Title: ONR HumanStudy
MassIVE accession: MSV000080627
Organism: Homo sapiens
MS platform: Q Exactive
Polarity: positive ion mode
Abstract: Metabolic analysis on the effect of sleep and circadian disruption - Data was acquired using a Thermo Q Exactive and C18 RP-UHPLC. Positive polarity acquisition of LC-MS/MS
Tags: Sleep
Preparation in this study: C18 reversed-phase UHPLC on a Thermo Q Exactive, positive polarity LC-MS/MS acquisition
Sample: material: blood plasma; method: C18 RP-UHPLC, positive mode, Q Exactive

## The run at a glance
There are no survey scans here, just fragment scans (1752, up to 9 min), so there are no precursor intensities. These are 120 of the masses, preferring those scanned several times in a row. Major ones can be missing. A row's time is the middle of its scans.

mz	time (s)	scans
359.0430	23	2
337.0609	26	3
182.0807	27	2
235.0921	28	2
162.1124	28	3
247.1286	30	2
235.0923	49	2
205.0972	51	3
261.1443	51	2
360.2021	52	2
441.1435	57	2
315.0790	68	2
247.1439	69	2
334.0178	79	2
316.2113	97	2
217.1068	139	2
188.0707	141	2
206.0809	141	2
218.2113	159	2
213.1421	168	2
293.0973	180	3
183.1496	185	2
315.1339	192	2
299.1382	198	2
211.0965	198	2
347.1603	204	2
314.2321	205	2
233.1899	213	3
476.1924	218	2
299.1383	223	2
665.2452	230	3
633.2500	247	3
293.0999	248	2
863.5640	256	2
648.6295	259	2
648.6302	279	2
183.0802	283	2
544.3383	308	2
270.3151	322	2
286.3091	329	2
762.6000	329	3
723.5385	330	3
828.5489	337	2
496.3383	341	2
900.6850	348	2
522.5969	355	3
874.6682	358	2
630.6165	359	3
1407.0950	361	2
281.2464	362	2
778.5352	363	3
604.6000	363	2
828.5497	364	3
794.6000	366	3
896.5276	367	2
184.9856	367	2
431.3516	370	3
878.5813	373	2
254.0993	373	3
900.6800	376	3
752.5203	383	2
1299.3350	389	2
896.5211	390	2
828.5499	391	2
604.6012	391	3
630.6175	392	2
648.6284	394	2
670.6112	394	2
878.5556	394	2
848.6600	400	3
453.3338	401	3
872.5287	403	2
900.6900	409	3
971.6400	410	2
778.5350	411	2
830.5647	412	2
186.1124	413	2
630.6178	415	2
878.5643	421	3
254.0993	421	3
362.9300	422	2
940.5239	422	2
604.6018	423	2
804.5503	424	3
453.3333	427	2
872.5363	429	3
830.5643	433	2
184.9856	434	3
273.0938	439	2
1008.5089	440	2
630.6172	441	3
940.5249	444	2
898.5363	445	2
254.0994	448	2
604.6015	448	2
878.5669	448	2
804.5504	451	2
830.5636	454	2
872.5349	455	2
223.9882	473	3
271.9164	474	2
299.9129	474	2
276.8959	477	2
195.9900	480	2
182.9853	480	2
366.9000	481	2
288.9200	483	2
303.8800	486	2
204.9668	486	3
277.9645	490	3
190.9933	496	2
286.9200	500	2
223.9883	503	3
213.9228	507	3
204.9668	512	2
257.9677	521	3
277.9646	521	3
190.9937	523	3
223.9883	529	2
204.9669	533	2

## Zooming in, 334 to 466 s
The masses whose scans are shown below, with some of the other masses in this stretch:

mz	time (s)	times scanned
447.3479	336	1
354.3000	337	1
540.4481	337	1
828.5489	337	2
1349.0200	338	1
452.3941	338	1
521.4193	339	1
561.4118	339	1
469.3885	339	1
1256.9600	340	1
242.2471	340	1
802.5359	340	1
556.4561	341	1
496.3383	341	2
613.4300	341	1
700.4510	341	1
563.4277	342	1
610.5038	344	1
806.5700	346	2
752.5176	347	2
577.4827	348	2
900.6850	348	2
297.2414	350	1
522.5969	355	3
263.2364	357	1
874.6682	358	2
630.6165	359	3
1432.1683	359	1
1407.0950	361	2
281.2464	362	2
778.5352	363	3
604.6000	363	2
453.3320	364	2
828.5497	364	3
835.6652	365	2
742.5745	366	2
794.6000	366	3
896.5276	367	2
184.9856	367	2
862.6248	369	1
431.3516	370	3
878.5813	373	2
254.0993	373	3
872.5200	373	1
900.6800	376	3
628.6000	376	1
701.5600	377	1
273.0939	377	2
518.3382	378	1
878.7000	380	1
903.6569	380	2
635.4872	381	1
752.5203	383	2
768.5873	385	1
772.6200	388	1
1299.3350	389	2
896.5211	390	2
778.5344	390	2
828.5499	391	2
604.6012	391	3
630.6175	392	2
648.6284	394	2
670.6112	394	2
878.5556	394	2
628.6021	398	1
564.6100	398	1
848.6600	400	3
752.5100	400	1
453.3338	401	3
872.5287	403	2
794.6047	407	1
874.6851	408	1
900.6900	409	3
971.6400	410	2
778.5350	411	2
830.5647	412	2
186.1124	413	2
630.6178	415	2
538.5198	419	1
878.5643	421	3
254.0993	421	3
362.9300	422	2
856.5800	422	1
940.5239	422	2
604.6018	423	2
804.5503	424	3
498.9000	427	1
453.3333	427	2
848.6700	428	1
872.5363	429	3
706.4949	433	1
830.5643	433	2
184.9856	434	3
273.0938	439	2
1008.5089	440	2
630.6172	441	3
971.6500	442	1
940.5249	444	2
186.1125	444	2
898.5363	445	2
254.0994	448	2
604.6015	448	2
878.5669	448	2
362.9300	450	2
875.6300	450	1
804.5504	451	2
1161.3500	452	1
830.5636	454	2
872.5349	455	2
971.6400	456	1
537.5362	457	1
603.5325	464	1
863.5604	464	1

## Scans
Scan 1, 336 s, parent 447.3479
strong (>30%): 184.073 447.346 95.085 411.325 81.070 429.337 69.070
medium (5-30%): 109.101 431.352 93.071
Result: Mass differences fit H2O to 429.337. Fragments with one fitting formula: 109.101 C8H13+, 95.085 C7H11+, 93.071 C7H9+, 81.070 C6H9+, 69.070 C5H9+.

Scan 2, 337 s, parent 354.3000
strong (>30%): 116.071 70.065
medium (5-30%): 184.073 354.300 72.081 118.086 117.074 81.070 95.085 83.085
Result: Composition C21H40NO3+; not identified further. Class: Carboxylic acids and derivatives.

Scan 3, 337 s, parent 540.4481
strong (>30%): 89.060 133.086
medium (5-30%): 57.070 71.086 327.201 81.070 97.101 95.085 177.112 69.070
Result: Best ion formula, uncertain: C28H62NO8+. A better scan would help confirm this.
Possible structures for C28H58O8 [M+NH4]+ (probability): CCCCCCCCCCCCCCOCCOCCOCCOCCOCCOCCOCCO: 0.31; none of these: 0.69

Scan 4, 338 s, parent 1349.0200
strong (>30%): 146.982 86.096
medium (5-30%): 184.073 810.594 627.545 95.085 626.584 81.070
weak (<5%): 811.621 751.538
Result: Fragments with one fitting formula: 95.085 C7H11+, 86.096 C5H12N+, 81.070 C6H9+.

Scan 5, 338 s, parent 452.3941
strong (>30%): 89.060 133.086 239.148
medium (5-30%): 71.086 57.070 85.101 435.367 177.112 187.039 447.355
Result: Mass differences fit NH3 to 435.367. [M+NH4]+ of C24H50O6; a weak lead is CCCCCCCCCCCCCCOCCOCCOCCOCCOCCO or something close to it. Class: Organooxygen compounds.

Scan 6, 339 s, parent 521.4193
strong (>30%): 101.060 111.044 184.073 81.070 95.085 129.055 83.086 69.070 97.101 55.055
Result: Fragments with one fitting formula: 129.055 C6H9O3+, 111.044 C6H7O2+, 101.060 C5H9O2+, 95.085 C7H11+, 81.070 C6H9+.

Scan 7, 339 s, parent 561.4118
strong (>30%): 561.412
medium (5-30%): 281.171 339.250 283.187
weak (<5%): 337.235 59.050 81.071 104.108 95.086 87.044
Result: Best ion formula, uncertain: C32H58NaO6+. A better scan would help confirm this.

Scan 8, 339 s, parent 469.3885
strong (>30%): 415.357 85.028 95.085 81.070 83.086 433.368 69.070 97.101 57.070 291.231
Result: Mass differences fit 2 H2O to 433.368, 3 H2O to 415.357. Fragments with one fitting formula: 95.085 C7H11+, 85.028 C4H5O2+, 83.086 C6H11+, 81.070 C6H9+, 69.070 C5H9+. Ranked ion formulas (unconfirmed): C28H53O5+ 0.81. The first would be C28H52O5 as [M+H]+.

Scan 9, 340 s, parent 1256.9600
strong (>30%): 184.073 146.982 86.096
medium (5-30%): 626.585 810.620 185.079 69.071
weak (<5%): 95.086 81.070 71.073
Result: Fragments with one fitting formula: 86.096 C5H12N+, 69.071 C5H9+.

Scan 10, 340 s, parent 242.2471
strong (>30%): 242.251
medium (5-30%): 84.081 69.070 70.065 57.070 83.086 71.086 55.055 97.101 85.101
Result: Fragments with one fitting formula: 84.081 C5H10N+, 83.086 C6H11+, 70.065 C4H8N+, 69.070 C5H9+, 57.070 C4H9+. Possible markers: 84.081 (lysine or pipecolate immonium), 70.065 (proline immonium). Ranked ion formulas (unconfirmed): C15H32NO+ 0.95. The first would be C15H31NO as [M+H]+.

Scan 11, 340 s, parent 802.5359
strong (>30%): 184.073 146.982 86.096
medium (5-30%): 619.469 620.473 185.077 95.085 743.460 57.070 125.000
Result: Composition C44H78NNaO8P+; not identified further. Class: Glycerophospholipids.

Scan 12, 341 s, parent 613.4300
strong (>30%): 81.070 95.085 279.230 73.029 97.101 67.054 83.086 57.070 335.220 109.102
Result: Fragments with one fitting formula: 97.101 C7H13+, 95.085 C7H11+, 81.070 C6H9+, 73.029 C3H5O2+, 67.054 C5H7+.

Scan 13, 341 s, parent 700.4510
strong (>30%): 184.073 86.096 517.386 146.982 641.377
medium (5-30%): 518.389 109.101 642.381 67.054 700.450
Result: Mass differences fit C3H9N to 641.377. Best ion formula, uncertain: C35H68NNaO9P+.

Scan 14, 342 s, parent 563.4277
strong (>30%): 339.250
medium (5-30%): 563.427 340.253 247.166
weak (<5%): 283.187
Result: Best ion formula, uncertain: C32H60NaO6+.

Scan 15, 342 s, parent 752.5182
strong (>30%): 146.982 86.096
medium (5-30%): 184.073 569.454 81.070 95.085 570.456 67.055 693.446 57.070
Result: C40H76NNaO8P+; most likely C40H76NO8P as [M+Na]+. No structure assigned. Class: Glycerophospholipids.

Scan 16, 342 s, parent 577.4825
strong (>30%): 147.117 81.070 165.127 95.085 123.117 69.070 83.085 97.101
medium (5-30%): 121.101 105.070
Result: Composition C36H65O5+; not identified further. A better scan would help confirm this.

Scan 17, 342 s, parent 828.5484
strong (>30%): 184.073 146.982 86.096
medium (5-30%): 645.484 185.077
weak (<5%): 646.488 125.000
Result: Best ion formula, uncertain: C46H80NNaO8P+. Class: Glycerophospholipids.

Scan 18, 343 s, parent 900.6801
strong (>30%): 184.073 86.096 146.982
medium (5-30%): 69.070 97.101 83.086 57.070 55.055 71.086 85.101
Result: Composition C52H96NNaO7P+; not identified further. Class: Glycerophospholipids. Another ion of the same compound would help confirm this.

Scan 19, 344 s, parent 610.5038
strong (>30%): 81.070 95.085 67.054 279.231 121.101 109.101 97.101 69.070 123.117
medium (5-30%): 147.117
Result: Tentatively the lipid FA 36:4;O4 (C36H64O6, [M+NH4]+).

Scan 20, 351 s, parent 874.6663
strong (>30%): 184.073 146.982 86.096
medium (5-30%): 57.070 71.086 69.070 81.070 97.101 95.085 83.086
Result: C52H93NO7P+; most likely C52H92NO7P as [M+H]+. No structure assigned. Class: Glycerophospholipids. A better scan would help confirm this.

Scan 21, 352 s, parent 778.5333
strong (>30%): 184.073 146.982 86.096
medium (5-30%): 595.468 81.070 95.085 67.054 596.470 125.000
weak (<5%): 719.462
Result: Composition C42H78NNaO8P+; not identified further. Class: Glycerophospholipids.

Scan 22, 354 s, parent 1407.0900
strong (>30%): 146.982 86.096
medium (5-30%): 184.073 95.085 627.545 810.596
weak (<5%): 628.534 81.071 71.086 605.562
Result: Fragments with one fitting formula: 95.085 C7H11+, 86.096 C5H12N+.

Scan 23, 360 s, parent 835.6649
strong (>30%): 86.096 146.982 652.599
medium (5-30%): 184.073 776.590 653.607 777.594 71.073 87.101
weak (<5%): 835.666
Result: Composition C47H93N2NaO6P+; not identified further. Class: Sphingolipids.

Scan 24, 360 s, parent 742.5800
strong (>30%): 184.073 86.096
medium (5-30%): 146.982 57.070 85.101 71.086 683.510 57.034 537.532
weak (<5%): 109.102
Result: Fragments with one fitting formula: 86.096 C5H12N+, 85.101 C6H13+, 71.086 C5H11+, 57.070 C4H9+, 57.034 C3H5O+.

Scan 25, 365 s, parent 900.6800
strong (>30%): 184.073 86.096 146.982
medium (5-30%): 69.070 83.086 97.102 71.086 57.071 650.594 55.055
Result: Composition C52H96NNaO7P+; not identified further. Class: Glycerophospholipids. Another ion of the same compound would help confirm this.

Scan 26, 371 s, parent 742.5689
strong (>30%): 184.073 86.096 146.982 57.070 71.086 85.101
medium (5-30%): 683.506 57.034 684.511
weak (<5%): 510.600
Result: Best ion formula, uncertain: C40H82NNaO7P+.

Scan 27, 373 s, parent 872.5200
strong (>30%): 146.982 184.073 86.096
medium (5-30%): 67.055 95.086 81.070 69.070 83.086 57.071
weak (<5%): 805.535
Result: Fragments with one fitting formula: 86.096 C5H12N+, 83.086 C6H11+, 81.070 C6H9+, 69.070 C5H9+, 67.055 C5H7+.

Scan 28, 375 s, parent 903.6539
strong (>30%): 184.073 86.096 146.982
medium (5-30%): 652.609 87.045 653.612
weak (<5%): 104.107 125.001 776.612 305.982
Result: Fragments with one fitting formula: 87.045 C4H7O2+, 86.096 C5H12N+.

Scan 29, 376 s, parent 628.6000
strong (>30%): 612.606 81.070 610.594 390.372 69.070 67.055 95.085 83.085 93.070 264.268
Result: Fragments are those of a ceramide. Mass fits Cer 18:1;O2/24:2, C42H79NO3, as [M+H-H2O]+. Double-bond positions are not determined.

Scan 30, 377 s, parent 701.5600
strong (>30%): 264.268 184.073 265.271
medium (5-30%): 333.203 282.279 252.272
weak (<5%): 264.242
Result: C39H78N2O6P+; most likely C39H77N2O6P as [M+H]+. No structure assigned. A better scan would help confirm this.

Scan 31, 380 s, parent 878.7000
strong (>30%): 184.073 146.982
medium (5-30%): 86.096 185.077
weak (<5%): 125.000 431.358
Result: Lipid PC O-44:5 (C52H96NO7P, [M+H]+); chains and positions are not fixed.

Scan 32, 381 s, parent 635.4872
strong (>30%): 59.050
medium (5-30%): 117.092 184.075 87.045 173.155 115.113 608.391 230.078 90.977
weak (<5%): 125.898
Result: Best ion formula, uncertain: C38H67O7+. Another ion of the same compound would help confirm this.

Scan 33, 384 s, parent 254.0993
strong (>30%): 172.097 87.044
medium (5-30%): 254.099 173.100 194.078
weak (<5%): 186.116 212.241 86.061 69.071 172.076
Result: [M+Na]+ of C10H17NO5; best candidate, uncertain: 2-[acetyl(2-acetyloxyethyl)amino]ethyl acetate, CC(=O)OCCN(CCOC(C)=O)C(C)=O. Class: Carboxylic acids and derivatives.
Possible structures for C10H17NO5 [M+Na]+ (probability): 2-[acetyl(2-acetyloxyethyl)amino]ethyl acetate, CC(=O)OCCN(CCOC(C)=O)C(C)=O: 0.65; none of these: 0.35

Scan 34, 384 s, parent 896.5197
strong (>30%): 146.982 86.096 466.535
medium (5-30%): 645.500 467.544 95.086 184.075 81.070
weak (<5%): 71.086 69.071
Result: Fragments with one fitting formula: 86.096 C5H12N+, 81.070 C6H9+.

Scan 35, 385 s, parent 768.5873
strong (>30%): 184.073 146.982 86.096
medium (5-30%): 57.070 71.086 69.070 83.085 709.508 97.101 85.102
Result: Best ion formula, uncertain: C42H84NNaO7P+. Class: Glycerophospholipids.

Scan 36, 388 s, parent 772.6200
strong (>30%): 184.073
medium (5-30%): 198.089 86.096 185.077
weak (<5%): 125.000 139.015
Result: Lipid: PC O-36:2 (C44H86NO7P, [M+H]+).

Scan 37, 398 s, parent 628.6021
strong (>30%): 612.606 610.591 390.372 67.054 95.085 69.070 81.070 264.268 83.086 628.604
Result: Lipid: Cer 42:3;O2 (C42H79NO3, [M+H-H2O]+). Sum composition; the individual chains are not resolved.

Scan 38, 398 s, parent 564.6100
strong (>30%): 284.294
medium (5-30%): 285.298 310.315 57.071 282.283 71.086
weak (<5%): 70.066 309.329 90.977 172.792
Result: Best ion formula, uncertain: C38H78NO+.

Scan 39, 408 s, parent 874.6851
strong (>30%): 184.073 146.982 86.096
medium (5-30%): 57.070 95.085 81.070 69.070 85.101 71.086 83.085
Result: Fragments with one fitting formula: 95.085 C7H11+, 86.096 C5H12N+, 81.070 C6H9+, 69.070 C5H9+, 57.070 C4H9+.

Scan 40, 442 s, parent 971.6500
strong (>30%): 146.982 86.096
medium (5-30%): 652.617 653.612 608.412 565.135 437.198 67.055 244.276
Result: Fragments with one fitting formula: 86.096 C5H12N+, 67.055 C5H7+. Possible markers: 86.096 (leucine or isoleucine immonium).

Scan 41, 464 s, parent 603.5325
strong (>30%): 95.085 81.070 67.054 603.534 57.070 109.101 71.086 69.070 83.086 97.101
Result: C39H71O4+; most likely C39H72O5 as [M+H-H2O]+. No structure assigned. Class: Glycerolipids.

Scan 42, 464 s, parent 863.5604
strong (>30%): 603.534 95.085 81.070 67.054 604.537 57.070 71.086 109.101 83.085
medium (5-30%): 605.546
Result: C45H84O13P+; most likely C45H83O13P as [M+H]+. No structure assigned. Class: Glycerophospholipids.

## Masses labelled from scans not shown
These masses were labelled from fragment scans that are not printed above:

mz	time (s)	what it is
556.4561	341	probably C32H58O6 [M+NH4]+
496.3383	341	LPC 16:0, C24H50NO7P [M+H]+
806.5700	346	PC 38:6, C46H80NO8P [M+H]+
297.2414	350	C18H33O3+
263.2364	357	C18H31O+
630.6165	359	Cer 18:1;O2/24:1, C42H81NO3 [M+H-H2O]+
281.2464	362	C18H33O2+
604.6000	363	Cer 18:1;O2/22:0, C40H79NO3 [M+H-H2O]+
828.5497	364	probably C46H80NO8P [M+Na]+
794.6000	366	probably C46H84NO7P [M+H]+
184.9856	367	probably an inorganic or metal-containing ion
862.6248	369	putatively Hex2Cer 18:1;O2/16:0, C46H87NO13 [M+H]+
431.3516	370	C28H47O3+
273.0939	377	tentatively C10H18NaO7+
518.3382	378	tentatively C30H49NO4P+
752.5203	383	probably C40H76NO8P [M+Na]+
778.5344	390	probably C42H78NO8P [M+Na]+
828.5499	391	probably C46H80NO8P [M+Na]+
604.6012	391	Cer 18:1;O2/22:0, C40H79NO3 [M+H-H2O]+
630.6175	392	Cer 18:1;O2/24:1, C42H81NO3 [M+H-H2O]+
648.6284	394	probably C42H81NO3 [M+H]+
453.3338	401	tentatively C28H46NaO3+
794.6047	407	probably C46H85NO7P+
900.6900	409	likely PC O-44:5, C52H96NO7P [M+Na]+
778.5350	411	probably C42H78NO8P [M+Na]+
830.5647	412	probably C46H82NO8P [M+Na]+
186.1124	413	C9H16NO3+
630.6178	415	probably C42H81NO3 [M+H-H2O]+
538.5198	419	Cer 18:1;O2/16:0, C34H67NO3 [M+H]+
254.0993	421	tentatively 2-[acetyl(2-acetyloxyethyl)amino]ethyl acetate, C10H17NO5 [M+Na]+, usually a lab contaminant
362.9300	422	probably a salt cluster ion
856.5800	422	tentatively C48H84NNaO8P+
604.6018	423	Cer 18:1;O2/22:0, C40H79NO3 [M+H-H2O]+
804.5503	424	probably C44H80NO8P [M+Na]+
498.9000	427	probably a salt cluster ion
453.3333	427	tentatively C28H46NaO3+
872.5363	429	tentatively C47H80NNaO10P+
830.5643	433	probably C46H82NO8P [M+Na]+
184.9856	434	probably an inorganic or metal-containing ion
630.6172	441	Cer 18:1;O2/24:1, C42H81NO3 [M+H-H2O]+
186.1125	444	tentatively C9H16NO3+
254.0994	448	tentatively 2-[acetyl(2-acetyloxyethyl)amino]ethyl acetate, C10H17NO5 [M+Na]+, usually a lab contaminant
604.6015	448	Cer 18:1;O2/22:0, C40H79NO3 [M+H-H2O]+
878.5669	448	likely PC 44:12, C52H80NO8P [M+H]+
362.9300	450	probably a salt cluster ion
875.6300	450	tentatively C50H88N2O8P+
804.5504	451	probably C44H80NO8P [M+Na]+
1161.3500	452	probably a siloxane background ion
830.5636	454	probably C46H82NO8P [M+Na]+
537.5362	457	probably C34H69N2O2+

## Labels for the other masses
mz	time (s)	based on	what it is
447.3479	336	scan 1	unlabelled
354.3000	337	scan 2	C21H40NO3+
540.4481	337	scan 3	tentatively C28H62NO8+
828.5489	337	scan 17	tentatively C46H80NNaO8P+
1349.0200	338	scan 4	unlabelled
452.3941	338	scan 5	tentatively CCCCCCCCCCCCCCOCCOCCOCCOCCOCCO or an isomer, C24H50O6 [M+NH4]+, usually a lab contaminant
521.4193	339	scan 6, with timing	probably [M+H-H2O]+ of the molecule that gives 556.4561 (C32H58O6)
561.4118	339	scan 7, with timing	probably [M+Na]+ of the molecule that gives 556.4561 (C32H58O6)
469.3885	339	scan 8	unlabelled
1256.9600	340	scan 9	unlabelled
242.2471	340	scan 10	unlabelled
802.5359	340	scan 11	C44H78NNaO8P+
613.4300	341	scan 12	unlabelled
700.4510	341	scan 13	tentatively C35H68NNaO9P+
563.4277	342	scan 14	tentatively C32H60NaO6+
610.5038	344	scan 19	tentatively FA 36:4;O4, C36H64O6 [M+NH4]+
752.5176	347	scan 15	probably C40H76NO8P [M+Na]+
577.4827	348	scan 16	probably C36H65O5+
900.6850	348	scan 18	probably C52H96NNaO7P+
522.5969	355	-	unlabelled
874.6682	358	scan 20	probably C52H92NO7P [M+H]+
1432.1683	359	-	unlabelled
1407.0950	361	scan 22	unlabelled
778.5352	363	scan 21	C42H78NNaO8P+
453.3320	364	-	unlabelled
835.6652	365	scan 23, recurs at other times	C47H93N2NaO6P+ (perhaps background, or a peak's tail)
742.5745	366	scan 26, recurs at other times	tentatively C40H82NNaO7P+ (perhaps background, or a peak's tail)
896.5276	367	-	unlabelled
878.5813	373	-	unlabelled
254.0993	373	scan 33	tentatively 2-[acetyl(2-acetyloxyethyl)amino]ethyl acetate, C10H17NO5 [M+Na]+, usually a lab contaminant
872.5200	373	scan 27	unlabelled
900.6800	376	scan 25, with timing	probably [M+Na]+ of the molecule that gives 878.7000 (PC O-44:5)
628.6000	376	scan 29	Cer 18:1;O2/24:2, C42H79NO3 [M+H-H2O]+
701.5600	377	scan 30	probably C39H77N2O6P [M+H]+
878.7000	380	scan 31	PC O-44:5, C52H96NO7P [M+H]+
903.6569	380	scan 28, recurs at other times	unlabelled (perhaps background, or a peak's tail)
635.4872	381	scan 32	tentatively C38H67O7+
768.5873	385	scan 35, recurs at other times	tentatively C42H84NNaO7P+ (perhaps background, or a peak's tail)
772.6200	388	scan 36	PC O-36:2, C44H86NO7P [M+H]+
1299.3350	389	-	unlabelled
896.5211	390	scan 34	unlabelled
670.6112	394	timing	probably [M+Na]+ of the molecule that gives 648.6284 (C42H81NO3)
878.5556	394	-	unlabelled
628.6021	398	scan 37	Cer 42:3;O2, C42H79NO3 [M+H-H2O]+
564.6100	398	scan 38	tentatively C38H78NO+
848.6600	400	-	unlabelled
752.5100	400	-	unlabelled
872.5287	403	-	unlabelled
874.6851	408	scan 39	unlabelled
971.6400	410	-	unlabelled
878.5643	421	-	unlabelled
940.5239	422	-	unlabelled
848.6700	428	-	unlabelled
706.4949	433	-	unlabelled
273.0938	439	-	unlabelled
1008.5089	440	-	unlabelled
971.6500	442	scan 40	unlabelled
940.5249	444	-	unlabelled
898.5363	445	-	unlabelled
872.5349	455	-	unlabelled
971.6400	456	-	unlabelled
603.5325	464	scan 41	probably C39H72O5 [M+H-H2O]+
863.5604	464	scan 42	probably C45H83O13P [M+H]+

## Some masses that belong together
- At 341 s, 3 masses probably come from one molecule, C32H58O6: 556.4561 [M+NH4]+, 561.4118 [M+Na]+ and 521.4193 [M+H-H2O]+.
- At 380 s, 2 masses probably come from one molecule, PC O-44:5 (C52H96NO7P): 878.7000 [M+H]+ and 900.6800 [M+Na]+.
- At 394 s, 2 masses probably come from one molecule, C42H81NO3: 648.6284 [M+H]+ and 670.6112 [M+Na]+.